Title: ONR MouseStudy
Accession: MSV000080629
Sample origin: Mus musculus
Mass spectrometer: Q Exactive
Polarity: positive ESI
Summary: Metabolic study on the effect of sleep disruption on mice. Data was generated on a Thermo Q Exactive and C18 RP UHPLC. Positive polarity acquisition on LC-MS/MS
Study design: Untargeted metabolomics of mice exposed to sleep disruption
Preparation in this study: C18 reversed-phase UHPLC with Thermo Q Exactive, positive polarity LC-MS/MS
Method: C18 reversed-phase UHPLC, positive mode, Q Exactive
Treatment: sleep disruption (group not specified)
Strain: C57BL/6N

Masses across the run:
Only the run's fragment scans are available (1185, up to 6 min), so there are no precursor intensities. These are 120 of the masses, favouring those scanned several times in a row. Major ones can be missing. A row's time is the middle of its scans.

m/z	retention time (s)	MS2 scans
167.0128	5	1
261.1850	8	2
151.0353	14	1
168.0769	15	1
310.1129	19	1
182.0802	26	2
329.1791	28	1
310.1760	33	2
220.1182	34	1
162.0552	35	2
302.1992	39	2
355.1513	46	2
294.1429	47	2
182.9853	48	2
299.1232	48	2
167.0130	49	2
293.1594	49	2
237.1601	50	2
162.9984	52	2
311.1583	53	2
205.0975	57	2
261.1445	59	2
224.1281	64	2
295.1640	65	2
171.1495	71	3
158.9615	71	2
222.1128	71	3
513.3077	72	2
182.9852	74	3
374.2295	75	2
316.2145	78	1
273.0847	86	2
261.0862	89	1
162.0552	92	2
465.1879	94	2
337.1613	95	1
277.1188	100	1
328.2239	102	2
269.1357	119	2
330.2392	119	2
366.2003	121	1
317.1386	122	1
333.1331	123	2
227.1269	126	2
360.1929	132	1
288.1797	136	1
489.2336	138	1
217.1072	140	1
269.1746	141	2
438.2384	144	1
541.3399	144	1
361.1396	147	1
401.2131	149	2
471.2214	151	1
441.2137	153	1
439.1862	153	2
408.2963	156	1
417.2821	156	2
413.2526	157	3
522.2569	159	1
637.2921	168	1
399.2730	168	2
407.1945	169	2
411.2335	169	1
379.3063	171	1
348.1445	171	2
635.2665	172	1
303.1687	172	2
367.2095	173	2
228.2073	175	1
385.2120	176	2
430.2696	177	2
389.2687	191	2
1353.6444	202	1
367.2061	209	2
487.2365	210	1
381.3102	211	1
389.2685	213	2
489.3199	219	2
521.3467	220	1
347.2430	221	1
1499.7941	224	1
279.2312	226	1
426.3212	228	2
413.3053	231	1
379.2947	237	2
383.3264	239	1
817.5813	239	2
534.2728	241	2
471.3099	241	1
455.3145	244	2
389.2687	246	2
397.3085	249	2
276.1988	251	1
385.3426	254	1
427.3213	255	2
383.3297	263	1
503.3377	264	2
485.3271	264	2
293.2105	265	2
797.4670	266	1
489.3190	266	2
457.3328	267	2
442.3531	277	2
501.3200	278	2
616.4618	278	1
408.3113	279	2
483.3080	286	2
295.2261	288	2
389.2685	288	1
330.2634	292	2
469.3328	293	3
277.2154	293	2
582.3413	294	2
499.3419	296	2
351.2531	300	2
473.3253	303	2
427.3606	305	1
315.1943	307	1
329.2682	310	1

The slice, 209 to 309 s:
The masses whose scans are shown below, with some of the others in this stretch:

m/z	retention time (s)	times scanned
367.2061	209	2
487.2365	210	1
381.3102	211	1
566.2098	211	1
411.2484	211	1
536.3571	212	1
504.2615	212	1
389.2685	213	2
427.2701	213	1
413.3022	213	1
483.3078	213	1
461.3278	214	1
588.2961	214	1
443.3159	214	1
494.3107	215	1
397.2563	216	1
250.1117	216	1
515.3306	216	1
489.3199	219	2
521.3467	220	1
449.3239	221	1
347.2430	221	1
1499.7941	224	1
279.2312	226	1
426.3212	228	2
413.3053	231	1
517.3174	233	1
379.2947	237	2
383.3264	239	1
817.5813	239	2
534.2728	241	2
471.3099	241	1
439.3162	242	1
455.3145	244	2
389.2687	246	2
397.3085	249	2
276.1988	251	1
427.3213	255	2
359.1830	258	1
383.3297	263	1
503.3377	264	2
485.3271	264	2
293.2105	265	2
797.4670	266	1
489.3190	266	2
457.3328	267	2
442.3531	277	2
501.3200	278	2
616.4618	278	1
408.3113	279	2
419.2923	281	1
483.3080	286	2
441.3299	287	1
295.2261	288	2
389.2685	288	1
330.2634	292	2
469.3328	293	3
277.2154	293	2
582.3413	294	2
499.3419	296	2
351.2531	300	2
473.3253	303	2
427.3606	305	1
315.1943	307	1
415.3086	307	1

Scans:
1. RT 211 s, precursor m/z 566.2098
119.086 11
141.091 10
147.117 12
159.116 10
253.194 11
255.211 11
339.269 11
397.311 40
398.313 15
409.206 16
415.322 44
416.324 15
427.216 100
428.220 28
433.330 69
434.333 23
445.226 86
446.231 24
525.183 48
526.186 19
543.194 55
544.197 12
Best ion formula, uncertain: C31H33O10+. What was isolated is the M+1 isotope of that ion.

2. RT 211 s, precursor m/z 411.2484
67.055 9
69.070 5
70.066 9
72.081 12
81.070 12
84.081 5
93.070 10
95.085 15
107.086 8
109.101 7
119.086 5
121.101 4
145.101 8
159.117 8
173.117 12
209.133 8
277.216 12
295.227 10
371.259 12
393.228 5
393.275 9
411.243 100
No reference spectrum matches. Tentative formulas, best first: C21H35N2O6+, score 0.24. Fragments with one fitting formula: 159.117 C12H15+, 145.101 C11H13+, 119.086 C9H11+, 109.101 C8H13+, 107.086 C8H11+, 95.085 C7H11+, 93.070 C7H9+, 84.081 C5H10N+, 81.070 C6H9+, 72.081 C4H10N+, 70.066 C4H8N+, 69.070 C5H9+, 67.055 C5H7+. Often a marker: 84.081 (lysine or pipecolate immonium), 70.066 (proline immonium); isomers are possible.

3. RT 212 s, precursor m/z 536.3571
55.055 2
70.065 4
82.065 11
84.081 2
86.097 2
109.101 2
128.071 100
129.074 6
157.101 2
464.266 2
Best ion formula, uncertain: C30H50NO7+.
Assigned peaks: m/z 128.071 C6H10NO2+ | m/z 82.065 C5H8N+ | m/z 70.065 C4H8N+

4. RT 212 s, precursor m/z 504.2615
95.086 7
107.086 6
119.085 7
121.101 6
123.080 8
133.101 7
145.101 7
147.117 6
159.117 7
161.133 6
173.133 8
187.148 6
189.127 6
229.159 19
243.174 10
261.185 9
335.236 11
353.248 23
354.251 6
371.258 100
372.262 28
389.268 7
The ion is C24H42NO8S+.

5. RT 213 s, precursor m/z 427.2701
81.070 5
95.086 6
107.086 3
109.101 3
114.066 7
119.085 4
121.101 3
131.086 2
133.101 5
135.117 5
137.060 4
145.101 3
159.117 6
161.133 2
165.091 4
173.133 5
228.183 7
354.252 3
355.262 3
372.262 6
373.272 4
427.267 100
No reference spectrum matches. Formula: undetermined. Fragments with one fitting formula: 173.133 C13H17+, 161.133 C12H17+, 159.117 C12H15+, 145.101 C11H13+, 135.117 C10H15+, 133.101 C10H13+, 131.086 C10H11+, 119.085 C9H11+, 109.101 C8H13+, 107.086 C8H11+, 95.086 C7H11+, 81.070 C6H9+.

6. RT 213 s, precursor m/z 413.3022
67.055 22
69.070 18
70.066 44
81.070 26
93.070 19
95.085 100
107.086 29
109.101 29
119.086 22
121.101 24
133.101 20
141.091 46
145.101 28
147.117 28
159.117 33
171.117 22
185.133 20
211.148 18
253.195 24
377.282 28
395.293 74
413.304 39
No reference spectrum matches. Formula: undetermined. Mass differences fit H2O to 395.293, 2 H2O to 377.282. Fragments with one fitting formula: 171.117 C13H15+, 159.117 C12H15+, 147.117 C11H15+, 145.101 C11H13+, 133.101 C10H13+, 119.086 C9H11+, 109.101 C8H13+, 107.086 C8H11+, 95.085 C7H11+, 93.070 C7H9+, 81.070 C6H9+, 70.066 C4H8N+, 69.070 C5H9+, 67.055 C5H7+. Often a marker: 70.066 (proline immonium); isomers are possible.

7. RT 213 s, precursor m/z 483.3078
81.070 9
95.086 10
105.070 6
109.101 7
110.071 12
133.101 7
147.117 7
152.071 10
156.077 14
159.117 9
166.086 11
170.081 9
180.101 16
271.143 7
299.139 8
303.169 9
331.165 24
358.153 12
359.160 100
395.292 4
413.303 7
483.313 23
The ion is C28H44NaO5+. Another ion of the same compound would help confirm this. Some main peaks are unassigned, so the spectrum may be mixed.

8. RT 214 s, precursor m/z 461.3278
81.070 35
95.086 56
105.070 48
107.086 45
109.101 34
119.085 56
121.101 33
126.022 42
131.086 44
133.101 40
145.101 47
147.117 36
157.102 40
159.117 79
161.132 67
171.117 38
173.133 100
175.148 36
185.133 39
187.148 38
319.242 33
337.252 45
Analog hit: 3a,7k-chenodeoxy-cholic-acid | CC(CCC(=O)O)C1CCC2C3C(=O)CC4CC(O)CCC4(C)C3CCC12C | [M+H]+ | delta +70.0419 | +C4H6O. So [M+H]+ of C28H44O5. The formula is firmer than the structure.
Assigned peaks: m/z 187.148 C14H19+ | m/z 185.133 C14H17+ | m/z 175.148 C13H19+ | m/z 173.133 C13H17+ | m/z 171.117 C13H15+ | m/z 161.132 C12H17+ | m/z 159.117 C12H15+ | m/z 157.102 C12H13+ | m/z 147.117 C11H15+ | m/z 145.101 C11H13+ | m/z 133.101 C10H13+ | m/z 131.086 C10H11+ | m/z 119.085 C9H11+ | m/z 109.101 C8H13+ | m/z 107.086 C8H11+ | m/z 105.070 C8H9+ | m/z 95.086 C7H11+ | m/z 81.070 C6H9+

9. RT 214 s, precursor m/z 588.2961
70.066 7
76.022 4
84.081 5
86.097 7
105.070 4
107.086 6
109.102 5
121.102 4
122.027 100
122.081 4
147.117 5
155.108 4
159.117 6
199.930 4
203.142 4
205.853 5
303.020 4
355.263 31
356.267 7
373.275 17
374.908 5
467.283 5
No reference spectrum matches. Formula: undetermined. Fragments with one fitting formula: 159.117 C12H15+, 147.117 C11H15+, 107.086 C8H11+, 86.097 C5H12N+, 84.081 C5H10N+, 70.066 C4H8N+.

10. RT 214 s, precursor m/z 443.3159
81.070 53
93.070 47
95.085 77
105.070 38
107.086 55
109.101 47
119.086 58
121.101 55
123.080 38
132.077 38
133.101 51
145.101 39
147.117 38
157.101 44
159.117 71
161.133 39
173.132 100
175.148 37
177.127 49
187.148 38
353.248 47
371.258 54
Comes out with scan 8, and together they fit one molecule, C28H44O5, as [M+H]+ there and [M+H-H2O]+ here. Without that clue: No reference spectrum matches. Formula: undetermined. Fragments with one fitting formula: 173.132 C13H17+, 161.133 C12H17+, 159.117 C12H15+, 157.101 C12H13+, 147.117 C11H15+, 145.101 C11H13+, 133.101 C10H13+, 119.086 C9H11+, 109.101 C8H13+, 107.086 C8H11+, 105.070 C8H9+, 95.085 C7H11+, 93.070 C7H9+, 81.070 C6H9+.

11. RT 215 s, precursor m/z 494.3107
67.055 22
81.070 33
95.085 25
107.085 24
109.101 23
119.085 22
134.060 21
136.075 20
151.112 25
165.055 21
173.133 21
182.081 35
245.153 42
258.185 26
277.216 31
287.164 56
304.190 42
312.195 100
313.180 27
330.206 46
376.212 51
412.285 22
Likely formula C27H43NO7 ([M+H]+, ion C27H44NO7+).
Assigned peaks: m/z 412.285 C26H38NO3+ | m/z 376.212 C21H30NO5+ | m/z 330.206 C20H28NO3+ | m/z 312.195 C17H28O5+• | m/z 304.190 C18H26NO3+ | m/z 287.164 C18H23O3+ | m/z 277.216 C18H29O2+ | m/z 258.185 C17H24NO+ | m/z 245.153 C16H21O2+ | m/z 182.081 C9H12NO3+ | m/z 173.133 C13H17+ | m/z 165.055 C9H9O3+ | m/z 151.112 C10H15O+ | m/z 136.075 C8H10NO+ | m/z 134.060 C8H8NO+ | m/z 119.085 C9H11+ | m/z 109.101 C8H13+ | m/z 107.085 C8H11+ | m/z 95.085 C7H11+ | m/z 81.070 C6H9+ | m/z 67.055 C5H7+

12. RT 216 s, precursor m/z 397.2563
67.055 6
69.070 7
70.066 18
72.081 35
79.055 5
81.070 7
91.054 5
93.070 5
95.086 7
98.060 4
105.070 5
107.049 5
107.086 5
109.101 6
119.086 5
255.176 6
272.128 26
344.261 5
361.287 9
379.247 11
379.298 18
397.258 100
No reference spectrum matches. Formula: undetermined. Mass differences fit H2O to 379.247. Fragments with one fitting formula: 119.086 C9H11+, 109.101 C8H13+, 107.086 C8H11+, 107.049 C7H7O+, 105.070 C8H9+, 95.086 C7H11+, 93.070 C7H9+, 91.054 C7H7+, 81.070 C6H9+, 79.055 C6H7+, 72.081 C4H10N+, 70.066 C4H8N+, 69.070 C5H9+, 67.055 C5H7+. Often a marker: 70.066 (proline immonium); isomers are possible.

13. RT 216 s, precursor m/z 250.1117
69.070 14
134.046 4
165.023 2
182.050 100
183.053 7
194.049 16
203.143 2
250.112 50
Tentatively N-(3-methylbut-2-enyl)-2-methylsulfanyl-7H-purin-6-amine, CSc1nc(NCC=C(C)C)c2[nH]cnc2n1 (C11H15N5S, [M+H]+).
Assigned peaks: m/z 250.112 C11H16N5S+ (precursor) | m/z 194.049 C7H8N5S+ (loss of C4H8) | m/z 182.050 C6H8N5S+ (loss of C5H8) | m/z 69.070 C5H9+
Chance of each structure for C11H15N5S [M+H]+: N-(3-methylbut-2-enyl)-2-methylsulfanyl-7H-purin-6-amine, CSc1nc(NCC=C(C)C)c2[nH]cnc2n1, p=62% | other, p=38%

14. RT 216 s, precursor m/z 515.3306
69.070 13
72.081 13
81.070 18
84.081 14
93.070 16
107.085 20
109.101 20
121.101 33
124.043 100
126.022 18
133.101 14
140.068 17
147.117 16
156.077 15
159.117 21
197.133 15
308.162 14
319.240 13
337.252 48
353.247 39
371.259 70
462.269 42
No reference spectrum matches. Formula: undetermined. Fragments with one fitting formula: 159.117 C12H15+, 147.117 C11H15+, 133.101 C10H13+, 109.101 C8H13+, 107.085 C8H11+, 93.070 C7H9+, 84.081 C5H10N+, 81.070 C6H9+, 72.081 C4H10N+, 69.070 C5H9+.

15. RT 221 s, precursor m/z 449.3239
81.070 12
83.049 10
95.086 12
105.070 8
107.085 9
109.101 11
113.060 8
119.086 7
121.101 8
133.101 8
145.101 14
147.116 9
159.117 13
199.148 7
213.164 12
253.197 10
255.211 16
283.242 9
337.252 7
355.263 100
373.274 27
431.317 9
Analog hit: a known compound | CC(CCC(=O)OCC=CCO)C1CCC2C3C(O)C(O)C4CC(O)CCC4(C)C3CCC12C | [M+H]+ | delta -30.0106 | -CH2O. Formula C27H44O5, [M+H]+. The scaffold is a hypothesis.
Assigned peaks: m/z 431.317 C27H43O4+ (loss of H2O) | m/z 373.274 C24H37O3+ (loss of C3H8O2) | m/z 355.263 C24H35O2+ | m/z 337.252 C24H33O+ | m/z 213.164 C16H21+ | m/z 199.148 C15H19+ | m/z 159.117 C12H15+ | m/z 147.116 C11H15+ | m/z 145.101 C11H13+ | m/z 133.101 C10H13+ | m/z 119.086 C9H11+ | m/z 109.101 C8H13+ | m/z 107.085 C8H11+ | m/z 105.070 C8H9+ | m/z 95.086 C7H11+ | m/z 81.070 C6H9+

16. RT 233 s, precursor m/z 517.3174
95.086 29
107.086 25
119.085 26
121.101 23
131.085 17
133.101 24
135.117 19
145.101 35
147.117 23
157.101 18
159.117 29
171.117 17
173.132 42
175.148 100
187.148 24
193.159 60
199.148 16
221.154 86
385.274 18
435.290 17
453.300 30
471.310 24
Likely formula C30H44O7 ([M+H]+, ion C30H45O7+). Class: Prenol lipids.
Assigned peaks: m/z 471.310 C29H43O5+ (loss of CH2O2) | m/z 453.300 C29H41O4+ (loss of CH2O2 + H2O) | m/z 435.290 C29H39O3+ | m/z 385.274 C25H37O3+ | m/z 221.154 C14H21O2+ | m/z 199.148 C15H19+ | m/z 193.159 C13H21O+ | m/z 187.148 C14H19+ | m/z 175.148 C13H19+ | m/z 173.132 C13H17+ | m/z 171.117 C13H15+ | m/z 159.117 C12H15+ | m/z 157.101 C12H13+ | m/z 147.117 C11H15+ | m/z 145.101 C11H13+ | m/z 135.117 C10H15+ | m/z 133.101 C10H13+ | m/z 131.085 C10H11+ | m/z 119.085 C9H11+ | m/z 107.086 C8H11+ | m/z 95.086 C7H11+

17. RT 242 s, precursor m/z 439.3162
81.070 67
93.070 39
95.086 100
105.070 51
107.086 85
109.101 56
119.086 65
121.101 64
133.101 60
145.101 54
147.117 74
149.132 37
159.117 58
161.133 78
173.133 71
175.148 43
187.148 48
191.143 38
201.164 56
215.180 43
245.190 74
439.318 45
The ion is C24H43N2O5+. Another ion of the same compound would help confirm this.
Assigned peaks: m/z 439.318 C24H43N2O5+ (precursor) | m/z 245.190 C17H25O+ | m/z 215.180 C16H23+ | m/z 201.164 C15H21+ | m/z 191.143 C13H19O+ | m/z 187.148 C14H19+ | m/z 175.148 C13H19+ | m/z 173.133 C13H17+ | m/z 161.133 C12H17+ | m/z 159.117 C12H15+ | m/z 149.132 C11H17+ | m/z 147.117 C11H15+ | m/z 145.101 C11H13+ | m/z 133.101 C10H13+ | m/z 119.086 C9H11+ | m/z 109.101 C8H13+ | m/z 107.086 C8H11+ | m/z 105.070 C8H9+ | m/z 95.086 C7H11+ | m/z 93.070 C7H9+ | m/z 81.070 C6H9+

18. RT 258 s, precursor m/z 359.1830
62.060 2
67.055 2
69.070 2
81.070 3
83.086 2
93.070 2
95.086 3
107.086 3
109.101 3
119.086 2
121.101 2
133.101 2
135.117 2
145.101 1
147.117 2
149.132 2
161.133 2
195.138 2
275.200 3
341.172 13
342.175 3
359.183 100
Likely formula C19H28O5 ([M+Na]+, ion C19H28NaO5+).
Assigned peaks: m/z 359.183 C19H28NaO5+ (precursor) | m/z 341.172 C19H26NaO4+ (loss of H2O) | m/z 195.138 C12H19O2+ | m/z 161.133 C12H17+ | m/z 149.132 C11H17+ | m/z 147.117 C11H15+ | m/z 145.101 C11H13+ | m/z 135.117 C10H15+ | m/z 133.101 C10H13+ | m/z 119.086 C9H11+ | m/z 109.101 C8H13+ | m/z 107.086 C8H11+ | m/z 95.086 C7H11+ | m/z 93.070 C7H9+ | m/z 83.086 C6H11+ | m/z 81.070 C6H9+ | m/z 69.070 C5H9+ | m/z 67.055 C5H7+

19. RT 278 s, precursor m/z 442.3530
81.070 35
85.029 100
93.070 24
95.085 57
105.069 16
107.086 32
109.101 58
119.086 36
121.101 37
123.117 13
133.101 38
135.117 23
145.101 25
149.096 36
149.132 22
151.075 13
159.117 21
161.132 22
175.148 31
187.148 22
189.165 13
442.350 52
The ion is C25H48NO5+.
Assigned peaks: m/z 442.350 C25H48NO5+ (precursor) | m/z 189.165 C14H21+ | m/z 187.148 C14H19+ | m/z 175.148 C13H19+ | m/z 161.132 C12H17+ | m/z 159.117 C12H15+ | m/z 151.075 C9H11O2+ | m/z 149.132 C11H17+ | m/z 149.096 C10H13O+ | m/z 145.101 C11H13+ | m/z 135.117 C10H15+ | m/z 133.101 C10H13+ | m/z 123.117 C9H15+ | m/z 119.086 C9H11+ | m/z 109.101 C8H13+ | m/z 107.086 C8H11+ | m/z 105.069 C8H9+ | m/z 95.085 C7H11+ | m/z 93.070 C7H9+ | m/z 85.029 C4H5O2+ | m/z 81.070 C6H9+

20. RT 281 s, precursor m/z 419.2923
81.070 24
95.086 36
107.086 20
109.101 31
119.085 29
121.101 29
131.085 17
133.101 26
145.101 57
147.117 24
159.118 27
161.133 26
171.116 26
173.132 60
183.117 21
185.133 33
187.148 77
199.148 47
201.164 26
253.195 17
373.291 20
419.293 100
The ion is C29H39O2+.
Assigned peaks: m/z 419.293 C29H39O2+ (precursor) | m/z 373.291 C28H37+ (loss of CH2O2) | m/z 253.195 C19H25+ | m/z 201.164 C15H21+ | m/z 199.148 C15H19+ | m/z 187.148 C14H19+ | m/z 185.133 C14H17+ | m/z 183.117 C14H15+ | m/z 173.132 C13H17+ | m/z 171.116 C13H15+ | m/z 161.133 C12H17+ | m/z 159.118 C12H15+ | m/z 147.117 C11H15+ | m/z 145.101 C11H13+ | m/z 133.101 C10H13+ | m/z 131.085 C10H11+ | m/z 119.085 C9H11+ | m/z 109.101 C8H13+ | m/z 107.086 C8H11+ | m/z 95.086 C7H11+ | m/z 81.070 C6H9+

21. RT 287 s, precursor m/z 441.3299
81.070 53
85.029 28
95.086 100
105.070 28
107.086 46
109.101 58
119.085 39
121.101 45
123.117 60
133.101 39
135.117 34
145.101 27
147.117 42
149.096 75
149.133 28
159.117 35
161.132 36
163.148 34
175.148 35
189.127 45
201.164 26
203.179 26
Formula C24H44N2O5 ([M+H]+), rings plus double bonds: 4. No structure assigned.
Assigned peaks: m/z 203.179 C15H23+ | m/z 201.164 C15H21+ | m/z 189.127 C13H17O+ | m/z 175.148 C13H19+ | m/z 163.148 C12H19+ | m/z 161.132 C12H17+ | m/z 159.117 C12H15+ | m/z 149.133 C11H17+ | m/z 149.096 C10H13O+ | m/z 147.117 C11H15+ | m/z 145.101 C11H13+ | m/z 135.117 C10H15+ | m/z 133.101 C10H13+ | m/z 123.117 C9H15+ | m/z 119.085 C9H11+ | m/z 109.101 C8H13+ | m/z 107.086 C8H11+ | m/z 105.070 C8H9+ | m/z 95.086 C7H11+ | m/z 85.029 C4H5O2+ | m/z 81.070 C6H9+

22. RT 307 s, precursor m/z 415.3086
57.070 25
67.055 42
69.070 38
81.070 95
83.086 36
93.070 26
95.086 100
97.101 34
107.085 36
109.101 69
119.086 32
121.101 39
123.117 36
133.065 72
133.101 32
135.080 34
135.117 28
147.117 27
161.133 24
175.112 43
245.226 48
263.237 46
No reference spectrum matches. Formula: undetermined. Fragments with one fitting formula: 161.133 C12H17+, 147.117 C11H15+, 135.117 C10H15+, 133.101 C10H13+, 123.117 C9H15+, 119.086 C9H11+, 109.101 C8H13+, 107.085 C8H11+, 97.101 C7H13+, 95.086 C7H11+, 93.070 C7H9+, 83.086 C6H11+, 81.070 C6H9+, 69.070 C5H9+, 67.055 C5H7+, 57.070 C4H9+.

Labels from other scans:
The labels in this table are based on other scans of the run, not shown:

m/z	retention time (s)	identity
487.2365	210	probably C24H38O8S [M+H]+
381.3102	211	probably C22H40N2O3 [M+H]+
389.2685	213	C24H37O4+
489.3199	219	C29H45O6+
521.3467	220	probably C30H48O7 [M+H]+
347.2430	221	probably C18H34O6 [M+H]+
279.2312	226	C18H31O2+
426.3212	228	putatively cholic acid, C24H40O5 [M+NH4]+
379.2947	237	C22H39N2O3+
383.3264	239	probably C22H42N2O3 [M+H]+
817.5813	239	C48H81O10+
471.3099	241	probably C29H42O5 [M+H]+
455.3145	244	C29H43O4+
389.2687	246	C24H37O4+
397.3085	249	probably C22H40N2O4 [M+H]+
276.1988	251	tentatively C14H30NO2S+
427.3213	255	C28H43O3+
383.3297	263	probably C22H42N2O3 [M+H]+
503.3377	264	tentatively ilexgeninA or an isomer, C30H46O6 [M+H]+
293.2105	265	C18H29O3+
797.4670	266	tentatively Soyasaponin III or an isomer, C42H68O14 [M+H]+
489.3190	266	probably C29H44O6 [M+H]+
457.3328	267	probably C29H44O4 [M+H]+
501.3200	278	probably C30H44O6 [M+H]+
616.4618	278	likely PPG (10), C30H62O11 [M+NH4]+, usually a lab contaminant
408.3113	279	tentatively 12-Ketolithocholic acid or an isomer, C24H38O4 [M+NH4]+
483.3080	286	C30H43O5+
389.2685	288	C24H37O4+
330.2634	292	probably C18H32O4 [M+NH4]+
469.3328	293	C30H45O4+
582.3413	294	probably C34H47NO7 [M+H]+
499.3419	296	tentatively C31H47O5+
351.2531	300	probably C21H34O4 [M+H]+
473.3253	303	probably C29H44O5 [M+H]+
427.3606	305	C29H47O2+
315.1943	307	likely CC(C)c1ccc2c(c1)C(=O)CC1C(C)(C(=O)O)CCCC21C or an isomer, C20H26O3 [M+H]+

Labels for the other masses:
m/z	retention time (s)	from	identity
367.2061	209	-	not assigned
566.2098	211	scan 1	perhaps an isotope peak of C31H33O10+
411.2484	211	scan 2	not assigned
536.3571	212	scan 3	tentatively C30H50NO7+
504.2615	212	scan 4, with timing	probably [M+NH4]+ of the molecule that gives 487.2365 (C24H38O8S)
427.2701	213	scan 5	not assigned
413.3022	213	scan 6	not assigned
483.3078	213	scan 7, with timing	probably [M+Na]+ of the molecule that gives 461.3278 (C28H44O5)
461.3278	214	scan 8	probably C28H44O5 [M+H]+
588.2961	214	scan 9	not assigned
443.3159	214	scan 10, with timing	probably [M+H-H2O]+ of the molecule that gives 461.3278 (C28H44O5)
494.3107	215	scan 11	probably C27H43NO7 [M+H]+
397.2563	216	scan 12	not assigned
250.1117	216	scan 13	tentatively N-(3-methylbut-2-enyl)-2-methylsulfanyl-7H-purin-6-amine, C11H15N5S [M+H]+
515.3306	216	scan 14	not assigned
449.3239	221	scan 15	probably C27H44O5 [M+H]+
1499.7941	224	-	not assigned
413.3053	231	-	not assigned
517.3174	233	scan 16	probably C30H44O7 [M+H]+
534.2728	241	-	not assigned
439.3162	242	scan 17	probably C24H43N2O5+
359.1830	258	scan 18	probably C19H28O5 [M+Na]+
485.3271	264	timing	probably [M+H-H2O]+ of the molecule that gives 503.3377 (tentatively ilexgeninA or an isomer)
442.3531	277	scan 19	C25H48NO5+
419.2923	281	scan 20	C29H39O2+
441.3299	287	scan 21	probably C24H44N2O5 [M+H]+
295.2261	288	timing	probably [M+H-H2O]+ of the molecule that gives 330.2634 (C18H32O4)
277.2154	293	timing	probably [M+H-2H2O]+ of the molecule that gives 330.2634 (C18H32O4)
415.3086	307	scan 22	not assigned

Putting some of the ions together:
- At 210 s, 2 masses probably come from one molecule, C24H38O8S: 487.2365 [M+H]+ and 504.2615 [M+NH4]+.
- At 214 s, 3 masses probably come from one molecule, C28H44O5: 461.3278 [M+H]+, 483.3078 [M+Na]+ and 443.3159 [M+H-H2O]+.
- At 264 s, 2 masses probably come from one molecule, tentatively ilexgeninA or an isomer (C30H46O6): 503.3377 [M+H]+ and 485.3271 [M+H-H2O]+.
- At 292 s, 3 masses probably come from one molecule, C18H32O4: 330.2634 [M+NH4]+, 295.2261 [M+H-H2O]+ and 277.2154 [M+H-2H2O]+.